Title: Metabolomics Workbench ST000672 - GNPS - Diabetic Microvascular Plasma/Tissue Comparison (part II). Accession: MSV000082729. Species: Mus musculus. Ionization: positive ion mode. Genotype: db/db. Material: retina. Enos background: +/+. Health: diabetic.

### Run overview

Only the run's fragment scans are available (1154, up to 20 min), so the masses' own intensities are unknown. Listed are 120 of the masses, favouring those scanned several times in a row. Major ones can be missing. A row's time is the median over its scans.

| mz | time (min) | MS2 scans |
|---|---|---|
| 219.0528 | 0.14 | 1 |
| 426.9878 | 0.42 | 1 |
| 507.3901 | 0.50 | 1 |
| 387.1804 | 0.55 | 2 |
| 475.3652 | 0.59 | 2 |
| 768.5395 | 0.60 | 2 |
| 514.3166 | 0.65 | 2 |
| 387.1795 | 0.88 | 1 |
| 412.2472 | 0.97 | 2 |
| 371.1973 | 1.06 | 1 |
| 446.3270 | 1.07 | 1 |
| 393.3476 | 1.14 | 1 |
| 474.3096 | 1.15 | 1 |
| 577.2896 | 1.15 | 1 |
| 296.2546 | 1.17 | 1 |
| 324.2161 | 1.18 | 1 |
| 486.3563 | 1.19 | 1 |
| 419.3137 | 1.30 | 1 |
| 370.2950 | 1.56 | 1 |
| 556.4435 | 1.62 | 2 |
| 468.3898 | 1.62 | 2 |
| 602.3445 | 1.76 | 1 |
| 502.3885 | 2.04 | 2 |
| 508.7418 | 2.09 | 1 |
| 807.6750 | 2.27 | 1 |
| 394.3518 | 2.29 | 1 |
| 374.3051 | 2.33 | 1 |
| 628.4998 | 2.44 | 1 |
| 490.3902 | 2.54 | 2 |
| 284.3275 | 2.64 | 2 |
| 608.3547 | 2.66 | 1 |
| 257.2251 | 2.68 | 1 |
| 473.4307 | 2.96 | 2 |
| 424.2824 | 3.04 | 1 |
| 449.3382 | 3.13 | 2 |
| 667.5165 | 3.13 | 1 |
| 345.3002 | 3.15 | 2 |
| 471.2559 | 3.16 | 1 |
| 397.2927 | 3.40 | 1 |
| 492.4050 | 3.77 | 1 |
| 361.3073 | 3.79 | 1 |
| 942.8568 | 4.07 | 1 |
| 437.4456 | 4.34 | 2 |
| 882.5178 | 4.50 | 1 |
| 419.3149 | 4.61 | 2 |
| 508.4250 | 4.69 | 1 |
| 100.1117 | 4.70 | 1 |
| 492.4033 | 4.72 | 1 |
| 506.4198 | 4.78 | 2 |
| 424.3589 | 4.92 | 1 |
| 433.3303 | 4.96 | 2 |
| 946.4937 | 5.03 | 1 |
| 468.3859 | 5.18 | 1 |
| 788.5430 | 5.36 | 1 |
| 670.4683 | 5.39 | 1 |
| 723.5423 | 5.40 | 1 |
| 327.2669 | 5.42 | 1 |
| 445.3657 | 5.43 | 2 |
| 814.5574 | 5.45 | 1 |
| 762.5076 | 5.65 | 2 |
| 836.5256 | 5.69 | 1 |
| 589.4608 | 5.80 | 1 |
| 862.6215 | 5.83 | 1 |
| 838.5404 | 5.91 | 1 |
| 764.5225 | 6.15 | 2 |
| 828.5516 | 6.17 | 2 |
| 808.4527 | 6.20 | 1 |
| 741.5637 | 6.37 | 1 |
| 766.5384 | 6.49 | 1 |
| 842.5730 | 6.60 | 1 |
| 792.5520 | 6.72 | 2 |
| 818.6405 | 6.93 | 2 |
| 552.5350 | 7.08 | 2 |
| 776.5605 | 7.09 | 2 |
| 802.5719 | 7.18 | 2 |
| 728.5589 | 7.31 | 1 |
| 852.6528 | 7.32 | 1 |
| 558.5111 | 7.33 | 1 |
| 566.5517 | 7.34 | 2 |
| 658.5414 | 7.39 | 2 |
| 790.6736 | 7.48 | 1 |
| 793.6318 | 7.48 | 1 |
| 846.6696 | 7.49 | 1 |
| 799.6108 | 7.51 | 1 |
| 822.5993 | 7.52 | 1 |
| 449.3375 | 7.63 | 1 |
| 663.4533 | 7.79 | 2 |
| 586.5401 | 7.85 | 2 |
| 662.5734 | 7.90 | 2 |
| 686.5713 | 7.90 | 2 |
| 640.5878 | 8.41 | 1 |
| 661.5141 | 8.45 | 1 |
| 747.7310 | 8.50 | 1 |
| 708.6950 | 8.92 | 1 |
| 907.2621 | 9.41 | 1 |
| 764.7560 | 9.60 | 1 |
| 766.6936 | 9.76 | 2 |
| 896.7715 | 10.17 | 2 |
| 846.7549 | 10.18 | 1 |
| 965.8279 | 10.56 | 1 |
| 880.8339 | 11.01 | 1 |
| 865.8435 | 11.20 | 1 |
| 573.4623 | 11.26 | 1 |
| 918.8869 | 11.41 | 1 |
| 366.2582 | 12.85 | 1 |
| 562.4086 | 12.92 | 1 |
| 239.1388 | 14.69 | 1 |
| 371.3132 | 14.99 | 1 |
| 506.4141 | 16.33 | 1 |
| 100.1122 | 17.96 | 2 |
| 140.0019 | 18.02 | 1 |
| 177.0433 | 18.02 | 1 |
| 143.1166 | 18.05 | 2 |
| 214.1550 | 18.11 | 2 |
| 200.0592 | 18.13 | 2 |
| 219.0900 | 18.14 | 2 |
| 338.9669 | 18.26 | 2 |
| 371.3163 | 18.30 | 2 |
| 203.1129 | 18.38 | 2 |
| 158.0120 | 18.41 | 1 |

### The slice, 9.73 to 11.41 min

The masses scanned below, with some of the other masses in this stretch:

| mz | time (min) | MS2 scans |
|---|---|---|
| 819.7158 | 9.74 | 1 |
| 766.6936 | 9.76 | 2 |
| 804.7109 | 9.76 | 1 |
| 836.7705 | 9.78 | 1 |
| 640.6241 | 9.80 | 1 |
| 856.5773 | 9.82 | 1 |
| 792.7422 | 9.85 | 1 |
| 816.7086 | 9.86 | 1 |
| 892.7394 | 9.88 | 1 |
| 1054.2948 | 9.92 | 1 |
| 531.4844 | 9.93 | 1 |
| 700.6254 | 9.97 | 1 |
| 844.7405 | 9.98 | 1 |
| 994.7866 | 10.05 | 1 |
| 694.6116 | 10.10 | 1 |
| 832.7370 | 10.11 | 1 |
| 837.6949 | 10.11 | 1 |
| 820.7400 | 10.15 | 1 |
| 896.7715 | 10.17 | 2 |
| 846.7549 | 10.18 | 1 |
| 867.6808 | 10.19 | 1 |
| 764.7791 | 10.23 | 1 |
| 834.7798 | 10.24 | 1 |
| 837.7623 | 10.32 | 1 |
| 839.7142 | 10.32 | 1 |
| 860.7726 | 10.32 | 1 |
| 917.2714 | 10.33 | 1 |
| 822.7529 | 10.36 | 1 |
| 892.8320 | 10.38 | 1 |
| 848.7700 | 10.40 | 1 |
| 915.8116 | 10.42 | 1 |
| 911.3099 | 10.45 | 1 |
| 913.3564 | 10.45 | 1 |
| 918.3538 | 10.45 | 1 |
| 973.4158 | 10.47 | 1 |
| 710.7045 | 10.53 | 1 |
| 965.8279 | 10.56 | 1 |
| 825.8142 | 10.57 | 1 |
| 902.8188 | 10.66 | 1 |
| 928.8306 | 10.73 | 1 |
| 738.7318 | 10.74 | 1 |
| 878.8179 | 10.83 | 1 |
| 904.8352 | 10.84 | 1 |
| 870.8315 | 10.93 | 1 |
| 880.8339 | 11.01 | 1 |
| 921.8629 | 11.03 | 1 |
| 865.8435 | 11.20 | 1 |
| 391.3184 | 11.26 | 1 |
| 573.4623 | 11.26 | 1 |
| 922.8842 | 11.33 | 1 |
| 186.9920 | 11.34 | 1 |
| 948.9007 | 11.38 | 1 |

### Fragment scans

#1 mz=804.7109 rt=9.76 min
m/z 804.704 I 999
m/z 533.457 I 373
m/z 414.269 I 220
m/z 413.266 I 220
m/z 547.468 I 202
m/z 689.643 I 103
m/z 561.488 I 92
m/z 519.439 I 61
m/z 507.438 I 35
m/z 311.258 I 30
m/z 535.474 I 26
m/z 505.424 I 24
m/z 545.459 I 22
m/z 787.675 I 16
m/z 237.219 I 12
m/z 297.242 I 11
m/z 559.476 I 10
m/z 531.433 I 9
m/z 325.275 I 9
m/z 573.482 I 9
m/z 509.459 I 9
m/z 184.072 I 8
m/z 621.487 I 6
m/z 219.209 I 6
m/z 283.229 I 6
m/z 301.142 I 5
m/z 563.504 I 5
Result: [M+NH4]+ of TG 47:3, C50H90O6 (rule-based lipid annotation).

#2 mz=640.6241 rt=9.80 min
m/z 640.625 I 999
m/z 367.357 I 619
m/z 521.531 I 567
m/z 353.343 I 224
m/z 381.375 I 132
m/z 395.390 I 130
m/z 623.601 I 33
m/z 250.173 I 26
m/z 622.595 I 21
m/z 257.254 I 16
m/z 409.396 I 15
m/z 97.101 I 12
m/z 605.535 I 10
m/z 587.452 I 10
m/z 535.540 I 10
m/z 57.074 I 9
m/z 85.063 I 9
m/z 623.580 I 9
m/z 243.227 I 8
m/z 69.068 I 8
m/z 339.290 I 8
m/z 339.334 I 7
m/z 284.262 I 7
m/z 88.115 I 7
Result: Likely formula C40H78O4 ([M+NH4]+, ion C40H82NO4+).

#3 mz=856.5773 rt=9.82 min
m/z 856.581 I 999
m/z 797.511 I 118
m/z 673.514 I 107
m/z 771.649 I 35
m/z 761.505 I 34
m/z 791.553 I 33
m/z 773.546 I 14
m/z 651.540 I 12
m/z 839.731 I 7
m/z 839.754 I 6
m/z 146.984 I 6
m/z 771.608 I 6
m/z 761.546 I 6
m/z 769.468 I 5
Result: Likely formula C48H84NO8P ([M+Na]+, ion C48H84NNaO8P+). Class: Glycerophospholipids.

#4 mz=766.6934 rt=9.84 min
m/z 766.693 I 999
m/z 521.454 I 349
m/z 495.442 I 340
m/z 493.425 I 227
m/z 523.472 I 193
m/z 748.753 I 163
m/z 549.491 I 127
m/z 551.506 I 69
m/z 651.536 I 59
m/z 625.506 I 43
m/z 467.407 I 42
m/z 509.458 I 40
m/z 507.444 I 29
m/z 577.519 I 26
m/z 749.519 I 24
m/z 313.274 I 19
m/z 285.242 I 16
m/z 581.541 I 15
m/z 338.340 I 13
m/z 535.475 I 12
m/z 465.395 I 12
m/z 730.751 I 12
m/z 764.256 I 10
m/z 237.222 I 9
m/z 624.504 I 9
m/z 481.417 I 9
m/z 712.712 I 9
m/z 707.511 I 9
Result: Assigned ions: 521.454 C33H61O4+, 495.442 C31H59O4+. triacylglycerol; TG 44:1; C47H88O6; [M+NH4]+.

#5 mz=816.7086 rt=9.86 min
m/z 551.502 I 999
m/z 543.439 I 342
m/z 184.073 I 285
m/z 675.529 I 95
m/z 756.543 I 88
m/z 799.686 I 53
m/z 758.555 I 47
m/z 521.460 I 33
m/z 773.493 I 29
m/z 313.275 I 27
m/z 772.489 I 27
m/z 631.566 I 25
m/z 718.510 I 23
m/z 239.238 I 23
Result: Fragment formulas: 551.502 C35H67O4+, 543.439 C35H59O4+. Lipid: TG 48:4 (C51H90O6, [M+NH4]+). Sum composition; the individual chains are not resolved.

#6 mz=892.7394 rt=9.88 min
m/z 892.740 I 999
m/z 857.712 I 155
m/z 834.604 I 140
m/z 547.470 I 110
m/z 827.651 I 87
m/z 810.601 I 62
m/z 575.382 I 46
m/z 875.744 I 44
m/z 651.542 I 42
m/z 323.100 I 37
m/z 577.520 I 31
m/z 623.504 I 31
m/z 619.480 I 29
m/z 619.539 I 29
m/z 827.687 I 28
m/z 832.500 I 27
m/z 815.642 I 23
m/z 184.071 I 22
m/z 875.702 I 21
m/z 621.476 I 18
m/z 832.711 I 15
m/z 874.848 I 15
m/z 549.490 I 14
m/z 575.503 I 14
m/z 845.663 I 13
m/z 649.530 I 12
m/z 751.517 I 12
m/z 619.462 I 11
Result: The ion is C57H98NO6+.

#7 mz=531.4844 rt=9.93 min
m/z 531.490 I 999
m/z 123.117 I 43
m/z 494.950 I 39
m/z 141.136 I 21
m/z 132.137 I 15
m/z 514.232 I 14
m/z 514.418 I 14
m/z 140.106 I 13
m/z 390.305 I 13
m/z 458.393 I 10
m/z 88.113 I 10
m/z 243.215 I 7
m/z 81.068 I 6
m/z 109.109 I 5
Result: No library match. No confident formula. Small ions: 123.117 C9H15+, 88.113 C5H14N+.

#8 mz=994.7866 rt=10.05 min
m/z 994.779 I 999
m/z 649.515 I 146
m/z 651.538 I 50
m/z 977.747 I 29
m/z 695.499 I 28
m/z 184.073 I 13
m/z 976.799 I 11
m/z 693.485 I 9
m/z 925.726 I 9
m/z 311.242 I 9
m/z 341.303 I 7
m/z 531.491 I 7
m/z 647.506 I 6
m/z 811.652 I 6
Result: Peaks explained: 925.726 C61H97O6+, 693.485 C47H65O4+, 651.538 C43H71O4+, 647.506 C43H67O4+. The ion is best explained as C65H104NO6+.

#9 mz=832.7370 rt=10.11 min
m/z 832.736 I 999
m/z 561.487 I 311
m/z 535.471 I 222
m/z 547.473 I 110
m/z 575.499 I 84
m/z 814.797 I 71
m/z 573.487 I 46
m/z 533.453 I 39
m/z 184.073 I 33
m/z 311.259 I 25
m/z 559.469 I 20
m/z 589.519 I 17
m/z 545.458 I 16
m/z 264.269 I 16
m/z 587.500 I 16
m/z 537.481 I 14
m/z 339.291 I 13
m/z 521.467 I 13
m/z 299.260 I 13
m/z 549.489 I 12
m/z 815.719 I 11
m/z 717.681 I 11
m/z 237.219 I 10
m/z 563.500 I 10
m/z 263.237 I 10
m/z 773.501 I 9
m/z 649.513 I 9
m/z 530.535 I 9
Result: Assigned ions: 561.487 C36H65O4+, 547.473 C35H63O4+, 535.471 C34H63O4+. [M+NH4]+ of TG 49:3, C52H94O6 (rule-based lipid annotation).

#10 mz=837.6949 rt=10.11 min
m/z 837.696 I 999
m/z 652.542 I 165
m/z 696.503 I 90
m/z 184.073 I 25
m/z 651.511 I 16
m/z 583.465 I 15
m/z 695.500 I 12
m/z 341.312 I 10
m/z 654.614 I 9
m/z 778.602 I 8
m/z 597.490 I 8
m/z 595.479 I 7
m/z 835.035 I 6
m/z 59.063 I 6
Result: Appears at about the same time as scan 9, and the two masses fit one molecule, C52H94O6, as [M+NH4]+ there and [M+Na]+ here. So this ion is probably C52H94NaO6+.

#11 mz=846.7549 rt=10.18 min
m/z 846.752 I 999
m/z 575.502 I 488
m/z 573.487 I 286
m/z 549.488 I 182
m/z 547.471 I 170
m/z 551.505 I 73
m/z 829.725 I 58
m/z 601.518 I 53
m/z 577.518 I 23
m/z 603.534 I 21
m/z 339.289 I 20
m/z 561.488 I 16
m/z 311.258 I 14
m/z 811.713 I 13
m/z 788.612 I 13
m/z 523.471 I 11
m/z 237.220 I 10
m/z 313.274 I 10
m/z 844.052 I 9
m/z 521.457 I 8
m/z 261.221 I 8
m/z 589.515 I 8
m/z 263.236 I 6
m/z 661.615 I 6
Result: [M+NH4]+ of TG 50:3, C53H96O6 (rule-based lipid annotation).

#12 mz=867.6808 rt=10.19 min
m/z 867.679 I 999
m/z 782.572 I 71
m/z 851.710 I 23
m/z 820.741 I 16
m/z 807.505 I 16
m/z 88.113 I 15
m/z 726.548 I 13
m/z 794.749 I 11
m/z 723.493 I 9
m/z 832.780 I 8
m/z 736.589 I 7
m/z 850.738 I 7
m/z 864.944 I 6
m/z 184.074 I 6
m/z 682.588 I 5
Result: Elutes with scan 11, and together they fit one molecule, C53H96O6, as [M+NH4]+ there and [M+K]+ here. That would make the ion C53H96KO6+.

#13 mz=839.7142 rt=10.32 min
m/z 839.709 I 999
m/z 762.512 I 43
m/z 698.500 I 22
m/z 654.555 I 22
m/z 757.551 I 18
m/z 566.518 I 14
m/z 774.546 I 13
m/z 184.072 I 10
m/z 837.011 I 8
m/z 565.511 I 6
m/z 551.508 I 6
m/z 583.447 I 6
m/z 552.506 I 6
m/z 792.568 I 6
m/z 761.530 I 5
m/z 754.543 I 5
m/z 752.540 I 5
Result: Best ion formula, uncertain: C52H96NaO6+. This ion alone may not settle the call.

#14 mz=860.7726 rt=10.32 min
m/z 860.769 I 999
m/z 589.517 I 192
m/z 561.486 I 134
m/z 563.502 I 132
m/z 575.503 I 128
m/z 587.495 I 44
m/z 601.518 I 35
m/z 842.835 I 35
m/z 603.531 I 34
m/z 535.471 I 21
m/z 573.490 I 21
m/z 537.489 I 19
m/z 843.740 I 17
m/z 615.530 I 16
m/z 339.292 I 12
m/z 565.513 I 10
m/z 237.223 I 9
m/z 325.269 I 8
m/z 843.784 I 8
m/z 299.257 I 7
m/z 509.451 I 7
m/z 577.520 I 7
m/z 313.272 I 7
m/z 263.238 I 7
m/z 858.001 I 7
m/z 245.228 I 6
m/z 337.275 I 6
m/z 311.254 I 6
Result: The ion is C54H102NO6+. Class: Glycerolipids.

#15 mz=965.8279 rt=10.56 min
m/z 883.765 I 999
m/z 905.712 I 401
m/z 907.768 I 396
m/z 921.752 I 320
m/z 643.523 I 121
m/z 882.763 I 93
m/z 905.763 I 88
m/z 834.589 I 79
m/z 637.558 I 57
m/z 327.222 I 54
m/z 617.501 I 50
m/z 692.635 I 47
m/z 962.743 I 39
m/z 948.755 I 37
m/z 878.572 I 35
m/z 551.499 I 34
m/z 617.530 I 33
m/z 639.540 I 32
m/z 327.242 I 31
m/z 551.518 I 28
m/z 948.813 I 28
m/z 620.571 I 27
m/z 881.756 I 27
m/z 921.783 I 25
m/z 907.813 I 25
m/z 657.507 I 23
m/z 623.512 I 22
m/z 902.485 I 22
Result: Best ion formula, uncertain: C61H109N2O6+. This ion alone may not settle the call.

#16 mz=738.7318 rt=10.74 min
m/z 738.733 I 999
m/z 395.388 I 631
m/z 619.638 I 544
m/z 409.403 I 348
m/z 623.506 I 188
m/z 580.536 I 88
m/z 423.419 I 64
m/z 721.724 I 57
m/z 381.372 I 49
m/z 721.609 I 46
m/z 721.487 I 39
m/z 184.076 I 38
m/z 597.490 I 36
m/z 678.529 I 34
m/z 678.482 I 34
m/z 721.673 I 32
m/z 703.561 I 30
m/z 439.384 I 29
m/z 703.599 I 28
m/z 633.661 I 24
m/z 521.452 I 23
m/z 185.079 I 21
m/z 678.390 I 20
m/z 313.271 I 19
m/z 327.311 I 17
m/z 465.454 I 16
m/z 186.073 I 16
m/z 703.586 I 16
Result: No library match. Ranked ion formulas (unconfirmed): C47H96NO4+, score 0.72.

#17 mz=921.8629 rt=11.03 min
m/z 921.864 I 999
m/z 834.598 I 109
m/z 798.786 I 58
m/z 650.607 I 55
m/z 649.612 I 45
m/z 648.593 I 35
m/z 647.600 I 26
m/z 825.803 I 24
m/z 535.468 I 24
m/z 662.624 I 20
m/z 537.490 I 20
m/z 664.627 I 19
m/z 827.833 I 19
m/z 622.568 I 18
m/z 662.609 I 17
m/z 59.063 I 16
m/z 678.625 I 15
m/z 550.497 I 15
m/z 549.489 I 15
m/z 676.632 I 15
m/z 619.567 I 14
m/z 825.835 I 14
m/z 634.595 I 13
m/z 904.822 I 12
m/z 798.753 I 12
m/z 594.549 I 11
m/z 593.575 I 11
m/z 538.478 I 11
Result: Best ion formula, uncertain: C57H113N2O6+. This ion alone may not settle the call.

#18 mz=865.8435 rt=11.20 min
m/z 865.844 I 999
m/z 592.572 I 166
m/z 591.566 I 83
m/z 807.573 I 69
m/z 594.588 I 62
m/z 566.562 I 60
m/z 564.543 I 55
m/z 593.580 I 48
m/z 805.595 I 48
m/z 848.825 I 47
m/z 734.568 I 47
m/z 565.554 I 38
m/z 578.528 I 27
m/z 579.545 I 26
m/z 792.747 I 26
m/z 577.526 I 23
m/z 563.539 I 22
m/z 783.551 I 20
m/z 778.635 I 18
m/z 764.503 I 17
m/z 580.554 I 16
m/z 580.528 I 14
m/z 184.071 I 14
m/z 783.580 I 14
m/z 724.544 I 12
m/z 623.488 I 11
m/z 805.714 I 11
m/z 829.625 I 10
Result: Best ion formula, uncertain: C55H110NO5+. The selected precursor is its M+1 isotope peak.

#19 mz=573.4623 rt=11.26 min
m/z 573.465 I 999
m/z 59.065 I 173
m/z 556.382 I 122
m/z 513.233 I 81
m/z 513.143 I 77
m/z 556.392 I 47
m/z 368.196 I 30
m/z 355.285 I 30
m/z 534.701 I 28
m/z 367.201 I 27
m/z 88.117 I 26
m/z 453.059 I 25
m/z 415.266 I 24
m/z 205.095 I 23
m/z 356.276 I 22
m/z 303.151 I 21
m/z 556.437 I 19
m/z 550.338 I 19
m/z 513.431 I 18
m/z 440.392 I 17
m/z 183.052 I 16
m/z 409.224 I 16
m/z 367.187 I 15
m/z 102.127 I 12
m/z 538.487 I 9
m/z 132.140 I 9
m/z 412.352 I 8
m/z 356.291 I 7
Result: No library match. No confident formula. Losses from the precursor: NH3 to 556.437. Small ions: 102.127 C6H16N+.

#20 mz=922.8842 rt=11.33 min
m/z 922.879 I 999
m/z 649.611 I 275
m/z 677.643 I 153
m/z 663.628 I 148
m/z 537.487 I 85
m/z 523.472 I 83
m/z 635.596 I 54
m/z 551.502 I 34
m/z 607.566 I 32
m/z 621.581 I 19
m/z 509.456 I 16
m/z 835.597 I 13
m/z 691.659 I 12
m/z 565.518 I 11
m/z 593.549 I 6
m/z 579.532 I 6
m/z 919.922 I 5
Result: Fragment formulas: 677.643 C44H85O4+, 649.611 C42H81O4+. Level 3: TG 55:0 | C58H112O6 | [M+NH4]+. Sum composition; the individual chains are not resolved.

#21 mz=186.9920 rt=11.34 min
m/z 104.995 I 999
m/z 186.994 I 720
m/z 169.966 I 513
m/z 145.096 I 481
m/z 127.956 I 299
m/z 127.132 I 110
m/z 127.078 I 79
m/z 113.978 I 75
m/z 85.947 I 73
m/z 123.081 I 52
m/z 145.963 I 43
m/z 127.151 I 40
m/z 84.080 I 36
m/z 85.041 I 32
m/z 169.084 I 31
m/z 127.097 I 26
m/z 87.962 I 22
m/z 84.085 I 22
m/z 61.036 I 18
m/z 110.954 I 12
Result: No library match. No confident formula. Losses from the precursor: NH3 to 169.966.

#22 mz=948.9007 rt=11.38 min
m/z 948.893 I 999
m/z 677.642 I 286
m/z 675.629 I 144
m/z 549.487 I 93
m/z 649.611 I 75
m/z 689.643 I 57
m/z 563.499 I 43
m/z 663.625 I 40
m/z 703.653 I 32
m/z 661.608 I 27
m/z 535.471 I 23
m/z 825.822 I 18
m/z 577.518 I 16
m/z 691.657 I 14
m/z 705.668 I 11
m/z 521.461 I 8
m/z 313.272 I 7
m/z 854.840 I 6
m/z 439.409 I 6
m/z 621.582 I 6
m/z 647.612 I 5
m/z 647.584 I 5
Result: [M+NH4]+ of TG 57:1, C60H114O6 (rule-based lipid annotation). Only the total of carbons and double bonds is known.

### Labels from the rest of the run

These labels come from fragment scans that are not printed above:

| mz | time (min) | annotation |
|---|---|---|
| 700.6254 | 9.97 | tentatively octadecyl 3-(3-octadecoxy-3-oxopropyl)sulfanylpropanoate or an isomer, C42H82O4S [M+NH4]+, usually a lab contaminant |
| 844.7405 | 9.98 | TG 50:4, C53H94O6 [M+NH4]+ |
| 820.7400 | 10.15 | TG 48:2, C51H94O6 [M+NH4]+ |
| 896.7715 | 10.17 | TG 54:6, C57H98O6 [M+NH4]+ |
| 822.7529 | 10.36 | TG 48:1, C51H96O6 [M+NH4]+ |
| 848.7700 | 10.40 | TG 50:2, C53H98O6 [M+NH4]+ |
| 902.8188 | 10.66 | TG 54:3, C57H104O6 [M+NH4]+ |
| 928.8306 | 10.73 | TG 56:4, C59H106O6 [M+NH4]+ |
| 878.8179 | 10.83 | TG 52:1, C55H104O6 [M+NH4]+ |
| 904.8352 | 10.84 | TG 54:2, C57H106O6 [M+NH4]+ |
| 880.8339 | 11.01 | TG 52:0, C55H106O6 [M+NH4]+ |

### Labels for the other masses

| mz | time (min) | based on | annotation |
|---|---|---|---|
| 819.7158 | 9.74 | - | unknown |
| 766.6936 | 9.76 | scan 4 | TG 44:1, C47H88O6 [M+NH4]+ |
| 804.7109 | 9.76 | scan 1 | TG 47:3, C50H90O6 [M+NH4]+ |
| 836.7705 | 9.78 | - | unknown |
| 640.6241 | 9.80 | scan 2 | probably C40H78O4 [M+NH4]+ |
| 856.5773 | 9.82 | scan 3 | probably C48H84NO8P [M+Na]+ |
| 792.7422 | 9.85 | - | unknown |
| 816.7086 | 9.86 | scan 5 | TG 48:4, C51H90O6 [M+NH4]+ |
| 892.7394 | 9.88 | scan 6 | probably C57H98NO6+ |
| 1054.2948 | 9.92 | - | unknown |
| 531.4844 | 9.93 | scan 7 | unknown |
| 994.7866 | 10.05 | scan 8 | C65H104NO6+ |
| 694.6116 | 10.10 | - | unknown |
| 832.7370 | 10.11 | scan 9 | TG 49:3, C52H94O6 [M+NH4]+ |
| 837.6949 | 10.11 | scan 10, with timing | probably [M+Na]+ of the molecule that gives 832.7370 (TG 49:3) |
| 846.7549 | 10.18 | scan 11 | TG 50:3, C53H96O6 [M+NH4]+ |
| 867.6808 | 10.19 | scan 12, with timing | probably [M+K]+ of the molecule that gives 846.7549 (TG 50:3) |
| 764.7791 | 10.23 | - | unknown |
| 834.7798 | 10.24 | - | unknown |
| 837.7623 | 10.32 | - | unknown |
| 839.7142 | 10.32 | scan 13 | tentatively C52H96NaO6+ |
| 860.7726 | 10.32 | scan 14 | C54H102NO6+ |
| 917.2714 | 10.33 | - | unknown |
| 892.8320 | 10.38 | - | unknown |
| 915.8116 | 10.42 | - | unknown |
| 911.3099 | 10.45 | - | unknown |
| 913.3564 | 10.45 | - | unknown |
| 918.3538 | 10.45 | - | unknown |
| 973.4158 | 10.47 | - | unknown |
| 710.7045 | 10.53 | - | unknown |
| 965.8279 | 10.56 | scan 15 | tentatively C61H109N2O6+ |
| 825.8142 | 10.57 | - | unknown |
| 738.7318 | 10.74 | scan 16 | unknown |
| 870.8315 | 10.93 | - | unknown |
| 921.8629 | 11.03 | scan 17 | tentatively C57H113N2O6+ |
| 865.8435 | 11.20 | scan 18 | perhaps an isotope peak of C55H110NO5+ |
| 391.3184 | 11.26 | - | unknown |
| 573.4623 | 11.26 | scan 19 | unknown |
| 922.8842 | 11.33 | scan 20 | TG 55:0, C58H112O6 [M+NH4]+ |
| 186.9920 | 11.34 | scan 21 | unknown |
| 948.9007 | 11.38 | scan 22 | TG 57:1, C60H114O6 [M+NH4]+ |

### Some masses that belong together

- At 10.11 min, 2 masses probably come from one molecule, TG 49:3 (C52H94O6): 832.7370 [M+NH4]+ and 837.6949 [M+Na]+.
- At 10.18 min, 2 masses probably come from one molecule, TG 50:3 (C53H96O6): 846.7549 [M+NH4]+ and 867.6808 [M+K]+.